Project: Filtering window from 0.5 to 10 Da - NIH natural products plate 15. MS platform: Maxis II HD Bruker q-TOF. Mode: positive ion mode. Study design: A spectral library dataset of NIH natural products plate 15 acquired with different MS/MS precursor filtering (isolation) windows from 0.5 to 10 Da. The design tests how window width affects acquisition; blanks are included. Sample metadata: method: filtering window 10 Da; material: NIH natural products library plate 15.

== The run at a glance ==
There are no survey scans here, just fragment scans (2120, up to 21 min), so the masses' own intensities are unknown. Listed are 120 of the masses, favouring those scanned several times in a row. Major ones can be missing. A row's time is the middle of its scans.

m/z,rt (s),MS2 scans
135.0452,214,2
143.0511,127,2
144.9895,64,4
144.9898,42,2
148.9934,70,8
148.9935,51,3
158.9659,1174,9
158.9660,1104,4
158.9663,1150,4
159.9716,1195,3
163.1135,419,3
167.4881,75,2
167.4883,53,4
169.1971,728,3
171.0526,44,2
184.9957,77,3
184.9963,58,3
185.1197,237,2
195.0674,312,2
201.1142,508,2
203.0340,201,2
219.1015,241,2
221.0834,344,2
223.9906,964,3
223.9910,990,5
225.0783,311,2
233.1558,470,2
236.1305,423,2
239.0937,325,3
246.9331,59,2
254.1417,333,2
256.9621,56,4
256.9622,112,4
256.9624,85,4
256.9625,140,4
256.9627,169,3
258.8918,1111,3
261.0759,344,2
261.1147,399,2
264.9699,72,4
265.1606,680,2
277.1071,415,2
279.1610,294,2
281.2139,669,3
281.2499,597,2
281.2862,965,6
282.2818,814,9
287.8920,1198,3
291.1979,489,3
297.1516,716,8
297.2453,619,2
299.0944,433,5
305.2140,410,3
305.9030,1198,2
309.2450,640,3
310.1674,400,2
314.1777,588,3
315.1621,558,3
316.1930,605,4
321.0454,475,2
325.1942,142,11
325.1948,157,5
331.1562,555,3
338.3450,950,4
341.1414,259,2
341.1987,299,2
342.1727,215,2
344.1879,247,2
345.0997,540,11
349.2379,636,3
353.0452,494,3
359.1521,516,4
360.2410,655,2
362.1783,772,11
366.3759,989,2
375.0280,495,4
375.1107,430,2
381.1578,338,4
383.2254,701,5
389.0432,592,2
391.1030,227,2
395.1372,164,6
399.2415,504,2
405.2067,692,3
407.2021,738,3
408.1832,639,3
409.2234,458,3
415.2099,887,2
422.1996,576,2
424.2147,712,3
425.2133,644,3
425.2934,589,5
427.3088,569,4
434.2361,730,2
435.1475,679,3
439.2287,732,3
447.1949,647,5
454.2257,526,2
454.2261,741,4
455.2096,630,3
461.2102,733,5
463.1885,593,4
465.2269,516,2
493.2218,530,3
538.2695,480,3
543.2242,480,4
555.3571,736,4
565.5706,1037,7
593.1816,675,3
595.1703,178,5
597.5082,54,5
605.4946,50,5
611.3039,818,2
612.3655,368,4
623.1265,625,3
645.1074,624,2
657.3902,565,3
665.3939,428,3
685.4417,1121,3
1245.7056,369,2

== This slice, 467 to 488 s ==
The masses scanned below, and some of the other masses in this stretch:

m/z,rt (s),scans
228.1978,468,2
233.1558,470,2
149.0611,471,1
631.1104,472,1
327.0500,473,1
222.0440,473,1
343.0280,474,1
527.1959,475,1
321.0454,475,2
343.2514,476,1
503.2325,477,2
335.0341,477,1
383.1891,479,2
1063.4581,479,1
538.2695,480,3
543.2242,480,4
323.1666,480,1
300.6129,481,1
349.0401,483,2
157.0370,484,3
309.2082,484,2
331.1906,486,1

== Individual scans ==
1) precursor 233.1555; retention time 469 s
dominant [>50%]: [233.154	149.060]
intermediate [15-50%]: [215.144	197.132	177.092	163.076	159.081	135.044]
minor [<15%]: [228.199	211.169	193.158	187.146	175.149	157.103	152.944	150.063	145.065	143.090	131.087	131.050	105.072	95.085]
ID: The ion is C15H21O2+. (p = 1.00).
Assigned peaks:
95.085 C7H11+
131.050 C9H7O+
135.044 C8H7O2+ (loss of C7H14)
145.065 C10H9O+ (loss of C5H12O)
149.060 C9H9O2+ (loss of C6H12)
159.081 C11H11O+ (loss of C4H10O)
163.076 C10H11O2+ (loss of C5H10)
175.149 C13H19+ (loss of C2H2O2)
177.092 C11H13O2+ (loss of C4H8)
197.132 C15H17+ (loss of 2 H2O)
215.144 C15H19O+ (loss of H2O)
233.154 C15H21O2+ precursor

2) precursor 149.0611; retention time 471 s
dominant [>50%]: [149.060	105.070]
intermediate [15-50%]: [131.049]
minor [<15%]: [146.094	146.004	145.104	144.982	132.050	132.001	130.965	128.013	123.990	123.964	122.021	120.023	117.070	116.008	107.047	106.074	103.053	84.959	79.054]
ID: Likely formula C9H8O2 ([M+H]+, ion C9H9O2+).

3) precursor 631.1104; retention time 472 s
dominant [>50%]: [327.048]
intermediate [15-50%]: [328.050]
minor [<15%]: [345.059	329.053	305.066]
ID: Tentative composition C30H24NaO14+. (p = 0.76).
Assigned peaks:
305.066 C15H13O7+
327.048 C15H12NaO7+

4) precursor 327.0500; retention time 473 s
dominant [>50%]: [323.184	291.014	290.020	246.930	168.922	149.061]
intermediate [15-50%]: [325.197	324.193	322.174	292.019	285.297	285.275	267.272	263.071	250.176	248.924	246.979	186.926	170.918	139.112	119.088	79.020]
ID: No annotation.

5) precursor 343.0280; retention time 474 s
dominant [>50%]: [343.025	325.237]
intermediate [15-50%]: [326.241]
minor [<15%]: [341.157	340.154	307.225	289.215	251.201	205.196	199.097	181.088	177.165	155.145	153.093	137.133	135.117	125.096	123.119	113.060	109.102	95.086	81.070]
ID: By mass alone: 137.133 C10H17+, 113.060 C6H9O2+.

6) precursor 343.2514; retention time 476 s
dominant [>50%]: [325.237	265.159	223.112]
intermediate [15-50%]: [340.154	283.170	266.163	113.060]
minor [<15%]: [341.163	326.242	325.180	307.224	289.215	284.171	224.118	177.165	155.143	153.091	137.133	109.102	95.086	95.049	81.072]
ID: By mass alone: 137.133 C10H17+, 113.060 C6H9O2+, 109.102 C8H13+, 95.086 C7H11+.

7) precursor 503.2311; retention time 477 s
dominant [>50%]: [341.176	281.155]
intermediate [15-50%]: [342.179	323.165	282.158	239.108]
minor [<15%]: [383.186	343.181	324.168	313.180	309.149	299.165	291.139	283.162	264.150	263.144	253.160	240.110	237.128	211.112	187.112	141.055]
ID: C27H36O10, [M+H-H2O]+, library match (level 2). SMILES COC(=O)C1(C)C(OC(C)=O)CC(OC(C)=O)C2(C)c3c(O)cc(C(C)C)cc3C(O)C(OC(C)=O)C12. Compound class: Lipids and lipid-like molecules > Steroids and steroid derivatives.
Assigned peaks:
141.055 C7H9O3+
187.112 C13H15O+
211.112 C15H15O+
237.128 C17H17O+
239.108 C16H15O2+
253.160 C18H21O+
263.144 C19H19O+
281.155 C19H21O2+
291.139 C20H19O2+
299.165 C19H23O3+
309.149 C20H21O3+
313.180 C20H25O3+
323.165 C21H23O3+
341.176 C21H25O4+
383.186 C23H27O5+

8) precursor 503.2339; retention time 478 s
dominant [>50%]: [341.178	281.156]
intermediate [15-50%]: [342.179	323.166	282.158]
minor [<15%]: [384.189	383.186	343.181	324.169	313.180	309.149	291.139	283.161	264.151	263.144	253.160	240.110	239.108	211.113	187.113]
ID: Precursor loses C6H10O5 to 341.178, C6H12O6 to 323.166.

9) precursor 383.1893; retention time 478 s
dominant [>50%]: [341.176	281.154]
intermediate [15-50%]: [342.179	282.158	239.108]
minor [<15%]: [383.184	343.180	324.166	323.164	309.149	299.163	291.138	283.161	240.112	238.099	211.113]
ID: The ion is C23H27O5+. (p = 0.99). Likely class: Prenol lipids.
Assigned peaks:
211.113 C15H15O+
239.108 C16H15O2+
281.154 C19H21O2+
323.164 C21H23O3+ (loss of C2H4O2)
341.176 C21H25O4+ (loss of C2H2O)
383.184 C23H27O5+ precursor
Structure candidates for C23H30O7 [M+H-2H2O]+, most likely first:
COC(=O)C1(C)CCC(=O)C2(C)c3c(O)cc(C(C)C)cc3C(O)C(OC(C)=O)C12 0.27
something else 0.73

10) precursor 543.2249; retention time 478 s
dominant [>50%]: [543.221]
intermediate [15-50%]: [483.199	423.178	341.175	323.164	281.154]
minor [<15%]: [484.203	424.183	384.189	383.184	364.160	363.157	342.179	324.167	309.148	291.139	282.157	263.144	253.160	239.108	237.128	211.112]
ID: Elutes with scan 7, and together they fit one molecule, C27H36O10, as [M+H-H2O]+ there and [M+Na]+ here. C27H36O10, [M+Na]+: COC(=O)C1(C)C(OC(C)=O)CC(OC(C)=O)C2(C)c3c(O)cc(C(C)C)cc3C(O)C(OC(C)=O)C12 or an isomer (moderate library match). Compound class: Steroids and steroid derivatives.
Assigned peaks:
211.112 C15H15O+
237.128 C17H17O+
239.108 C16H15O2+
253.160 C18H21O+
263.144 C19H19O+
281.154 C19H21O2+
291.139 C20H19O2+
341.175 C21H25O4+
363.157 C21H24NaO4+
423.178 C23H28NaO6+
483.199 C25H32NaO8+ (loss of C2H4O2)
543.221 C27H36NaO10+ precursor

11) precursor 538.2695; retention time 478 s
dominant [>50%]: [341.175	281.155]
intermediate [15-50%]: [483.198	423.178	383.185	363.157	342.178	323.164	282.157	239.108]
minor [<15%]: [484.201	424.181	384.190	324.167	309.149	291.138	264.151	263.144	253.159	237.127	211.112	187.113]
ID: Appears at about the same time as scan 7, and together they fit one molecule, C27H36O10, as [M+H-H2O]+ there and [M+NH4]+ here. C27H36O10, [M+NH4]+: c1(O)cc(C(C)C)cc2c1C1(C)C(OC(C)=O)CC(OC(C)=O)C(C)(C(=O)OC)C1C(OC(C)=O)C2O or an isomer (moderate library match). Class: Lipids and lipid-like molecules > Steroids and steroid derivatives.
Assigned peaks:
187.113 C13H15O+
211.112 C15H15O+
237.127 C17H17O+
239.108 C16H15O2+
253.159 C18H21O+
263.144 C19H19O+
281.155 C19H21O2+
291.138 C20H19O2+
341.175 C21H25O4+

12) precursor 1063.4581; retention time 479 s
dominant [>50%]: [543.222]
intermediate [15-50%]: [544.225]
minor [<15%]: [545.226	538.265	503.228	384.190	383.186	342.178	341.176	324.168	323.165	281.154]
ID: Elutes with scan 7, and together they fit one molecule, C27H36O10, as [M+H-H2O]+ there and [2M+Na]+ here. The ion is then C54H72NaO20+.

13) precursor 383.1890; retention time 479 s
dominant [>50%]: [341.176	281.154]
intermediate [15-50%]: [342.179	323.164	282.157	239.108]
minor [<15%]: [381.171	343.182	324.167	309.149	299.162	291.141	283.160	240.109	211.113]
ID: The ion is C23H27O5+. (p = 0.99). Likely class: Prenol lipids.
Assigned peaks:
211.113 C15H15O+
239.108 C16H15O2+
281.154 C19H21O2+
309.149 C20H21O3+ (loss of C3H6O2)
323.164 C21H23O3+ (loss of C2H4O2)
341.176 C21H25O4+ (loss of C2H2O)
Structure candidates for C23H30O7 [M+H-2H2O]+, most likely first:
COC(=O)C1(C)CCC(=O)C2(C)c3c(O)cc(C(C)C)cc3C(O)C(OC(C)=O)C12 0.27
something else 0.73

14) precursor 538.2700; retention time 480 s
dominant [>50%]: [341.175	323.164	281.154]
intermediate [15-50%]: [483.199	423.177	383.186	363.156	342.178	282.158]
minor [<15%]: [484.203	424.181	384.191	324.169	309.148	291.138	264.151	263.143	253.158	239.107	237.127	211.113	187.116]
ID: Appears at about the same time as scan 7, and together they fit one molecule, C27H36O10, as [M+H-H2O]+ there and [M+NH4]+ here. [M+NH4]+ of C27H36O10, probably COC(=O)C1(C)C(OC(C)=O)CC(OC(C)=O)C2(C)c3c(O)cc(C(C)C)cc3C(O)C(OC(C)=O)C12.

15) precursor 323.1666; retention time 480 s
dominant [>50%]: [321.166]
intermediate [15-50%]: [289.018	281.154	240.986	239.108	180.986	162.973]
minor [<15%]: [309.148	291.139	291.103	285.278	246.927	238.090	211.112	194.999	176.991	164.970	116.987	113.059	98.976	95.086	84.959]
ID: Precursor loses C2H2O to 281.154. By mass alone: 95.086 C7H11+.

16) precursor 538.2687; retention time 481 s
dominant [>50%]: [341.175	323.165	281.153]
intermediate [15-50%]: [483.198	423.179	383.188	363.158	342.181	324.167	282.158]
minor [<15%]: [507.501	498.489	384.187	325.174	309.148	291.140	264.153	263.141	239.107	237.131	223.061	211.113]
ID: Appears at about the same time as scan 7, and the two masses fit one molecule, C27H36O10, as [M+H-H2O]+ there and [M+NH4]+ here. [M+NH4]+ of C27H36O10, probably COC(=O)C1(C)C(OC(C)=O)CC(OC(C)=O)C2(C)c3c(O)cc(C(C)C)cc3C(O)C(OC(C)=O)C12. (p = 0.82). Likely class: Steroids and steroid derivatives.
Assigned peaks:
211.113 C15H15O+
223.061 C11H11O5+
239.107 C16H15O2+
281.153 C19H21O2+
341.175 C21H25O4+
384.187 C15H30NO10+
423.179 C25H27O6+
Structure candidates for C27H36O10 [M+NH4]+, most likely first:
COC(=O)C1(C)C(OC(C)=O)CC(OC(C)=O)C2(C)c3c(O)cc(C(C)C)cc3C(O)C(OC(C)=O)C12 0.82
something else 0.18

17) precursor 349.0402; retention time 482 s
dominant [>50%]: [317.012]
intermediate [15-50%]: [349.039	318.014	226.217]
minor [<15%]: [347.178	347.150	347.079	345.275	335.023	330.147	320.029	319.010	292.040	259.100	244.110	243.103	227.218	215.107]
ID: Tentative composition C16H13O7S+. This ion alone may not settle the call. (p = 0.60).
Assigned peaks:
317.012 C15H9O6S+ (loss of CH4O)
335.023 C15H11O7S+ (loss of CH2)
349.039 C16H13O7S+ precursor

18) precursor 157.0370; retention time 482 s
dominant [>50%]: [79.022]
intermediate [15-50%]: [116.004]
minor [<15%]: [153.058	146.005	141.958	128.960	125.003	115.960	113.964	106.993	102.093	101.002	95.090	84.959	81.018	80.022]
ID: The ion is C4H13O2S2+. This scan alone may not settle the call. (p = 0.96).
Assigned peaks:
79.022 C2H7OS+ (loss of C2H6OS)

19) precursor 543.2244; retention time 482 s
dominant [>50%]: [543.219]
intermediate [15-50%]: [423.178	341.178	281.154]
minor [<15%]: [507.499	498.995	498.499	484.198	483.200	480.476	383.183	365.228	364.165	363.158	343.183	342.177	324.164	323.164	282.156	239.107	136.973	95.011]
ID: Elutes with scan 7, and together they fit one molecule, C27H36O10, as [M+H-H2O]+ there and [M+Na]+ here. [M+Na]+ of C27H36O10, probably COC(=O)C1(C)C(OC(C)=O)CC(OC(C)=O)C2(C)c3c(O)cc(C(C)C)cc3C(O)C(OC(C)=O)C12. (p = 0.80). Likely class: Steroids and steroid derivatives.
Assigned peaks:
95.011 C3H4NaO2+
239.107 C16H15O2+
281.154 C19H21O2+
363.158 C21H24NaO4+
364.165 C21H25NaO4+•
383.183 C21H28NaO5+
423.178 C23H28NaO6+
483.200 C25H32NaO8+ (loss of C2H4O2)
543.219 C27H36NaO10+ precursor
Structure candidates for C27H36O10 [M+Na]+, most likely first:
COC(=O)C1(C)C(OC(C)=O)CC(OC(C)=O)C2(C)c3c(O)cc(C(C)C)cc3C(O)C(OC(C)=O)C12 0.80
COC(=O)C1c2ccoc2CC2C1C(OC(C)=O)CC1(O)C(C)(C)CC(OC(C)=O)C(OC(C)=O)C21C 0.05
something else 0.15

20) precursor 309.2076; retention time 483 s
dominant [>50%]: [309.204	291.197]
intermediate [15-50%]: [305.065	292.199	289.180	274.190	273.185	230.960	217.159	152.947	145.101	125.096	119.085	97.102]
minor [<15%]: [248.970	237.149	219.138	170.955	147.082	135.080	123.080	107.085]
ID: Precursor loses H2O to 291.197, 2 H2O to 273.185. By mass alone: 145.101 C11H13+, 125.096 C8H13O+, 119.085 C9H11+, 107.085 C8H11+, 97.102 C7H13+.

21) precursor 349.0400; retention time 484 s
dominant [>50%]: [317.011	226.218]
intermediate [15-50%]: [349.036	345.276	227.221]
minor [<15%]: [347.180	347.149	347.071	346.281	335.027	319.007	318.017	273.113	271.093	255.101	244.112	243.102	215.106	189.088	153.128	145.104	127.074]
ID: Precursor loses CH4O to 317.011.

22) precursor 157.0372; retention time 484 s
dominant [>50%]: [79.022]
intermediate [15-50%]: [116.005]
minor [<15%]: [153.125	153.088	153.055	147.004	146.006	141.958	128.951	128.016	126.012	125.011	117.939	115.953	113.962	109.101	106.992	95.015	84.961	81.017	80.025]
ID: The ion is C4H13O2S2+. This scan alone may not settle the call. (p = 0.94).
Assigned peaks:
79.022 C2H7OS+ (loss of C2H6OS)

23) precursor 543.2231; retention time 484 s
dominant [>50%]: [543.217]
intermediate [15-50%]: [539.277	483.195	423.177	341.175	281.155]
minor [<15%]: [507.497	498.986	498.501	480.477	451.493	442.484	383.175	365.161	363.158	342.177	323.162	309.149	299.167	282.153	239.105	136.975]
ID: Comes out with scan 7, and together they fit one molecule, C27H36O10, as [M+H-H2O]+ there and [M+Na]+ here. Without that clue: Precursor loses C6H12O6 to 363.158.

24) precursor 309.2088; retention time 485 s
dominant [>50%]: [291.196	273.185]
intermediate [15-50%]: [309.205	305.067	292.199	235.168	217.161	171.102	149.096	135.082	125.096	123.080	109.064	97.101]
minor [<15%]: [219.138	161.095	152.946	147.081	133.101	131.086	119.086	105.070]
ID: The ion is C18H29O4+. (p = 0.98).
Assigned peaks:
97.101 C7H13+
105.070 C8H9+
109.064 C7H9O+
119.086 C9H11+
123.080 C8H11O+
125.096 C8H13O+
131.086 C10H11+
133.101 C10H13+
147.081 C10H11O+
149.096 C10H13O+
171.102 C9H15O3+
219.138 C14H19O2+ (loss of C4H10O2)
273.185 C18H25O2+ (loss of 2 H2O)
291.196 C18H27O3+ (loss of H2O)
309.205 C18H29O4+ precursor

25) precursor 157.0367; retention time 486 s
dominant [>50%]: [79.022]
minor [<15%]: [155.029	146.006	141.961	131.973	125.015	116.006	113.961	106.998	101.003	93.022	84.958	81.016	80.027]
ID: Tentative composition C4H13O2S2+. (p = 0.89).
Assigned peaks:
79.022 C2H7OS+ (loss of C2H6OS)
106.998 C3H7S2+

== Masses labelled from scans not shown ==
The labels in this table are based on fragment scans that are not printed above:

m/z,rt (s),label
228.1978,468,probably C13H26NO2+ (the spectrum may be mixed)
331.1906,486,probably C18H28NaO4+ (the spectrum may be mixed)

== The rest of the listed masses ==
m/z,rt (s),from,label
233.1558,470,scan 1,C15H21O2+
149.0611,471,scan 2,probably C9H8O2 [M+H]+
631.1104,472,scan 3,tentatively C30H24NaO14+
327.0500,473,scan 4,unknown
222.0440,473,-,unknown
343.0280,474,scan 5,unknown
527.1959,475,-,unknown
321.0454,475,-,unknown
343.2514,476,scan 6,unknown
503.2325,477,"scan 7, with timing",probably [M+H-H2O]+ of the molecule that gives 538.2695 (C27H36O10)
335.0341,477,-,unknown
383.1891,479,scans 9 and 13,C23H27O5+
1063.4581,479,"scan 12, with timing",probably [2M+Na]+ of the molecule that gives 538.2695 (C27H36O10)
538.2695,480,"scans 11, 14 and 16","likely COC(=O)C1(C)C(OC(C)=O)CC(OC(C)=O)C2(C)c3c(O)cc(C(C)C)cc3C(O)C(OC(C)=O)C12, C27H36O10 [M+NH4]+"
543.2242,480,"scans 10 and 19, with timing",probably [M+Na]+ of the molecule that gives 538.2695 (C27H36O10)
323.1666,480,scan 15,unknown
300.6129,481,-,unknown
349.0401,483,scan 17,tentatively C16H13O7S+
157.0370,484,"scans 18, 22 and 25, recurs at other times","probably C4H13O2S2+ (perhaps background, or a peak's tail)"
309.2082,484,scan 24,C18H29O4+

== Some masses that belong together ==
- At 480 s, 4 masses probably come from one molecule, likely COC(=O)C1(C)C(OC(C)=O)CC(OC(C)=O)C2(C)c3c(O)cc(C(C)C)cc3C(O)C(OC(C)=O)C12 (C27H36O10): 538.2695 [M+NH4]+, 543.2242 [M+Na]+, 503.2325 [M+H-H2O]+ and 1063.4581 [2M+Na]+.